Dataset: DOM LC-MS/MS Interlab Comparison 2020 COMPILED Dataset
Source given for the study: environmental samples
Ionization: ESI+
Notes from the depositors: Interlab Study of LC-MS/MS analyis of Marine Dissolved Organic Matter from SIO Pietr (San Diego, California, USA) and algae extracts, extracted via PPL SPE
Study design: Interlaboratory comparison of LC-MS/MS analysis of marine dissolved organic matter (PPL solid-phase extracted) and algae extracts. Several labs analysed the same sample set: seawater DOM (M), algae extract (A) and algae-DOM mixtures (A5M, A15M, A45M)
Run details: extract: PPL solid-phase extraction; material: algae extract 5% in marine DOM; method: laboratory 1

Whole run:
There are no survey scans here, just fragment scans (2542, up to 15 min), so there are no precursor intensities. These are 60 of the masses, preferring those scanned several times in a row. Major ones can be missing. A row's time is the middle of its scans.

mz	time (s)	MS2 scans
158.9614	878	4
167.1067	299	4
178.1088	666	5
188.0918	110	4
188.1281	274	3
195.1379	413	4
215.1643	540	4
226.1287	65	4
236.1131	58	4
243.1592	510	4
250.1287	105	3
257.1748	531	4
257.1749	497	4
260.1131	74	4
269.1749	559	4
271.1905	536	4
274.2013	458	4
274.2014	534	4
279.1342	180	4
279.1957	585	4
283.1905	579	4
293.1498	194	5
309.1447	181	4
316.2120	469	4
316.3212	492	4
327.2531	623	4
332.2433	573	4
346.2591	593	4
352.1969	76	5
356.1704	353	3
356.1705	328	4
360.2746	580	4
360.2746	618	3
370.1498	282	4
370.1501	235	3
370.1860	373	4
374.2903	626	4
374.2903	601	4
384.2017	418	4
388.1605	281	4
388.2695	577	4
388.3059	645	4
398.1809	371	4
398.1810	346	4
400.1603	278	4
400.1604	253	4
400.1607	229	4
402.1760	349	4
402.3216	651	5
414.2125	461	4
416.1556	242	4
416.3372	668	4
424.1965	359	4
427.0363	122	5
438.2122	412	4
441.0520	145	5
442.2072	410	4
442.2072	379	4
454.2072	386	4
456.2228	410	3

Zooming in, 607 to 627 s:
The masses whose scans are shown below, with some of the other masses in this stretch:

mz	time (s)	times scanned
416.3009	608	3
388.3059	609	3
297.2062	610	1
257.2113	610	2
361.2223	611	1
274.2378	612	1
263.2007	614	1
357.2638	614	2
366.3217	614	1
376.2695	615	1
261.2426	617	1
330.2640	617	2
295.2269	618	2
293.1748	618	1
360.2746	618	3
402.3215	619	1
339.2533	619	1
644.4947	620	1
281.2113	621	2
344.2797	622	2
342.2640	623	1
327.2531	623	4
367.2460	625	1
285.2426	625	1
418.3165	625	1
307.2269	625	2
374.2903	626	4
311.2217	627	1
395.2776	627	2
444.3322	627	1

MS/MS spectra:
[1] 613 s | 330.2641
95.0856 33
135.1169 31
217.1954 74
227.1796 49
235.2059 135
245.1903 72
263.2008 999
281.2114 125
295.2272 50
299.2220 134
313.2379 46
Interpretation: Composition C18H36NO4+; not identified further. Estimated probability 1.00.
Assigned peaks: 313.2379 C18H33O4+; 299.2220 C17H31O4+; 295.2272 C18H31O3+; 281.2114 C17H29O3+; 263.2008 C17H27O2+; 245.1903 C17H25O+; 235.2059 C16H27O+; 227.1796 C17H23+; 217.1954 C16H25+

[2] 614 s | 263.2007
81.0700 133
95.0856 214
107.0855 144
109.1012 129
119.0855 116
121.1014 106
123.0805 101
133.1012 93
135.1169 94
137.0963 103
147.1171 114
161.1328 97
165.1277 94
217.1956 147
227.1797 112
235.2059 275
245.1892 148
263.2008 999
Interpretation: Composition C17H27O2+; not identified further. Estimated probability 1.00.
Assigned peaks: 263.2008 precursor; 235.2059 C16H27O+; 227.1797 C17H23+; 217.1956 C16H25+; 165.1277 C11H17O+; 161.1328 C12H17+; 147.1171 C11H15+; 137.0963 C9H13O+; 135.1169 C10H15+; 133.1012 C10H13+; 123.0805 C8H11O+; 121.1014 C9H13+; 119.0855 C9H11+; 109.1012 C8H13+; 107.0855 C8H11+; 95.0856 C7H11+; 81.0700 C6H9+

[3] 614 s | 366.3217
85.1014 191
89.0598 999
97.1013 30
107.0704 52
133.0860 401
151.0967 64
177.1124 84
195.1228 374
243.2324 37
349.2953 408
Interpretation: C19H44NO5+; most likely C19H40O5 as [M+NH4]+. No structure assigned. Estimated probability 0.98. Class: Organooxygen compounds.
Assigned peaks: 349.2953 C19H41O5+; 195.1228 C8H19O5+; 151.0967 C6H15O4+; 107.0704 C4H11O3+; 85.1014 C6H13+
Ranked candidates for C19H40O5 [M+NH4]+: 2-[2-[2-(2-undecoxyethoxy)ethoxy]ethoxy]ethanol, CCCCCCCCCCCOCCOCCOCCOCCO, p=0.49; something else, p=0.51

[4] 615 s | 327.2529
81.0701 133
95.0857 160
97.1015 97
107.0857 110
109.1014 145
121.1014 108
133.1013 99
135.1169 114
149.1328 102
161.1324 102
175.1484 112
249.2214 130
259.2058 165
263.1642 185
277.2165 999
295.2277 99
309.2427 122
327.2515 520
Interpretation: C19H35O4+; most likely C19H34O4 as [M+H]+. No structure assigned. Estimated probability 0.84.
Assigned peaks: 327.2515 precursor; 309.2427 C19H33O3+; 295.2277 C18H31O3+; 277.2165 C18H29O2+; 259.2058 C18H27O+; 249.2214 C17H29O+; 175.1484 C13H19+; 161.1324 C12H17+; 149.1328 C11H17+; 135.1169 C10H15+; 133.1013 C10H13+; 121.1014 C9H13+; 109.1014 C8H13+; 107.0857 C8H11+; 97.1015 C7H13+; 95.0857 C7H11+; 81.0701 C6H9+

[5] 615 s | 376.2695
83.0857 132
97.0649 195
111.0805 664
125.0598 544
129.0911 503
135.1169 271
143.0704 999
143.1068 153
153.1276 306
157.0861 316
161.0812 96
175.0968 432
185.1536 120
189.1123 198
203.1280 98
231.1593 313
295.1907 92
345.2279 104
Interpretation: Composition C19H38NO6+; not identified further. Estimated probability 0.99. Class: Fatty Acyls.
Assigned peaks: 345.2279 C18H33O6+; 295.1907 C17H27O4+; 231.1593 C12H23O4+; 203.1280 C10H19O4+; 189.1123 C9H17O4+; 185.1536 C11H21O2+; 175.0968 C8H15O4+; 161.0812 C7H13O4+; 157.0861 C8H13O3+; 153.1276 C10H17O+; 143.1068 C8H15O2+; 143.0704 C7H11O3+; 135.1169 C10H15+; 129.0911 C7H13O2+; 125.0598 C7H9O2+; 111.0805 C7H11O+; 97.0649 C6H9O+; 83.0857 C6H11+

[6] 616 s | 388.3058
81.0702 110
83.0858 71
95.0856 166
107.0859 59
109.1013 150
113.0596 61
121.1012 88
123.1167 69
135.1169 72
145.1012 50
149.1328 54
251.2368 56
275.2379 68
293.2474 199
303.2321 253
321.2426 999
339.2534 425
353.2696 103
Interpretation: Composition C21H42NO5+; not identified further. Estimated probability 1.00.
Assigned peaks: 353.2696 C21H37O4+; 339.2534 C20H35O4+; 321.2426 C20H33O3+; 303.2321 C20H31O2+; 293.2474 C19H33O2+; 275.2379 C19H31O+; 251.2368 C17H31O+; 149.1328 C11H17+; 145.1012 C11H13+; 135.1169 C10H15+; 123.1167 C9H15+; 121.1012 C9H13+; 113.0596 C6H9O2+; 109.1013 C8H13+; 107.0859 C8H11+; 95.0856 C7H11+; 83.0858 C6H11+; 81.0702 C6H9+

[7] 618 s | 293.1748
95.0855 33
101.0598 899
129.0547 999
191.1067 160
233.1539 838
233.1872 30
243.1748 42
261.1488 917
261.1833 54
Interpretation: Composition C17H25O4+; not identified further. May be an in-source fragment. Estimated probability 1.00.
Assigned peaks: 261.1488 C16H21O3+; 233.1539 C15H21O2+; 191.1067 C12H15O2+; 129.0547 C6H9O3+; 101.0598 C5H9O2+

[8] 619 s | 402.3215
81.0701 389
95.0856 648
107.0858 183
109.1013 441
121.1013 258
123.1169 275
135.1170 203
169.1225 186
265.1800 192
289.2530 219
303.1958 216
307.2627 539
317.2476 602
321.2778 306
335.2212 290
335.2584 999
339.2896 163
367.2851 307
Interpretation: C22H44NO5+; most likely C22H40O5 as [M+NH4]+. No structure assigned. Estimated probability 0.98.
Assigned peaks: 367.2851 C22H39O4+; 339.2896 C21H39O3+; 335.2584 C21H35O3+; 317.2476 C21H33O2+; 307.2627 C20H35O2+; 289.2530 C20H33O+; 169.1225 C10H17O2+; 135.1170 C10H15+; 123.1169 C9H15+; 121.1013 C9H13+; 109.1013 C8H13+; 107.0858 C8H11+; 95.0856 C7H11+; 81.0701 C6H9+

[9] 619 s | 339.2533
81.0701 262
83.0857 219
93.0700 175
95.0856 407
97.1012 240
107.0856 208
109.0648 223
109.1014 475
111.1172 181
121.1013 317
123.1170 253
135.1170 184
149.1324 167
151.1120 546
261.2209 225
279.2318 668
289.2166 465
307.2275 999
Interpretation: Composition C20H35O4+; not identified further. Estimated probability 1.00.
Assigned peaks: 307.2275 C19H31O3+; 289.2166 C19H29O2+; 279.2318 C18H31O2+; 261.2209 C18H29O+; 151.1120 C10H15O+; 149.1324 C11H17+; 135.1170 C10H15+; 123.1170 C9H15+; 121.1013 C9H13+; 111.1172 C8H15+; 109.1014 C8H13+; 109.0648 C7H9O+; 107.0856 C8H11+; 97.1012 C7H13+; 95.0856 C7H11+; 93.0700 C7H9+; 83.0857 C6H11+; 81.0701 C6H9+

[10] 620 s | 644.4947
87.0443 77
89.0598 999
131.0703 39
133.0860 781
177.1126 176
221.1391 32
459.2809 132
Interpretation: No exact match. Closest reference: Polidocanol, CCCCCCCCCCCCOCCOCCOCCOCCOCCOCCOCCOCCOCCO ([M+NH4]+ 600.4681), shifted by +44.0262 (+C2H4O). 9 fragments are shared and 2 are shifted. Ion C32H70NO11+, neutral C32H66O11. Treat the relationship as a lead only.
Assigned peaks: 459.2809 C20H43O11+; 221.1391 C10H21O5+; 177.1126 C8H17O4+; 133.0860 C6H13O3+; 131.0703 C6H11O3+; 89.0598 C4H9O2+; 87.0443 C4H7O2+

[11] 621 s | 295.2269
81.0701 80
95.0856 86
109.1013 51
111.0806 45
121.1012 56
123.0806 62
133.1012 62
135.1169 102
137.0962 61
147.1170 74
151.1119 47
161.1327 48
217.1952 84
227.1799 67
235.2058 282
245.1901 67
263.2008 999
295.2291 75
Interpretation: Composition C18H31O3+; not identified further. Estimated probability 1.00.
Assigned peaks: 295.2291 precursor; 263.2008 C17H27O2+; 245.1901 C17H25O+; 235.2058 C16H27O+; 227.1799 C17H23+; 217.1952 C16H25+; 161.1327 C12H17+; 151.1119 C10H15O+; 147.1170 C11H15+; 137.0962 C9H13O+; 135.1169 C10H15+; 133.1012 C10H13+; 123.0806 C8H11O+; 121.1012 C9H13+; 111.0806 C7H11O+; 109.1013 C8H13+; 95.0856 C7H11+; 81.0701 C6H9+

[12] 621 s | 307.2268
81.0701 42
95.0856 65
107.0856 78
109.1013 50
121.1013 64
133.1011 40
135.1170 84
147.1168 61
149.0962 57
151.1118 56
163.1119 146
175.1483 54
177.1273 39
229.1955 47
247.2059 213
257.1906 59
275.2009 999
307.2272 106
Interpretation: Composition C19H31O3+; not identified further. Estimated probability 1.00.
Assigned peaks: 307.2272 precursor; 275.2009 C18H27O2+; 257.1906 C18H25O+; 247.2059 C17H27O+; 229.1955 C17H25+; 175.1483 C13H19+; 163.1119 C11H15O+; 151.1118 C10H15O+; 149.0962 C10H13O+; 147.1168 C11H15+; 135.1170 C10H15+; 133.1011 C10H13+; 121.1013 C9H13+; 109.1013 C8H13+; 107.0856 C8H11+; 95.0856 C7H11+; 81.0701 C6H9+

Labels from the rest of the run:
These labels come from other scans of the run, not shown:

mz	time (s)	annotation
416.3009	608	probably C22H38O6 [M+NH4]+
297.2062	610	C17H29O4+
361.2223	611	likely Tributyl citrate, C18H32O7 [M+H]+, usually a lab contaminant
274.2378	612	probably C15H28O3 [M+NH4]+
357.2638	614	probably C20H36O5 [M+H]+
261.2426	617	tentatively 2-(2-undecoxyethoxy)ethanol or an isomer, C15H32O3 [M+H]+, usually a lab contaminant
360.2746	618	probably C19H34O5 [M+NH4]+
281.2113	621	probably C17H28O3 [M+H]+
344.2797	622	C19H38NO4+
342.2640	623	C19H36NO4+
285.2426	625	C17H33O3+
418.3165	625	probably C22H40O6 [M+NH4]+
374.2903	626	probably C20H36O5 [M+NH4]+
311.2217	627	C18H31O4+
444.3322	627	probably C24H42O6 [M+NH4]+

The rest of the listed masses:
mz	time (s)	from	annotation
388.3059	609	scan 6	C21H42NO5+
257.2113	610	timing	probably [M+H]+ of the molecule that gives 274.2378 (C15H28O3)
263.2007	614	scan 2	C17H27O2+
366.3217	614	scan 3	probably C19H40O5 [M+NH4]+
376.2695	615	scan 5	C19H38NO6+
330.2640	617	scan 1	C18H36NO4+
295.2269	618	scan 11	C18H31O3+
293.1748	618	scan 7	C17H25O4+
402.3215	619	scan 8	probably C22H40O5 [M+NH4]+
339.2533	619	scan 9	C20H35O4+
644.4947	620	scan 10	probably C32H66O11 [M+NH4]+, in a PEG-type series, so probably a contaminant
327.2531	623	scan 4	probably C19H34O4 [M+H]+
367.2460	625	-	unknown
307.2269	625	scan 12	C19H31O3+
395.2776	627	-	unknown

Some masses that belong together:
- At 612 s, 2 masses probably come from one molecule, C15H28O3: 274.2378 [M+NH4]+ and 257.2113 [M+H]+.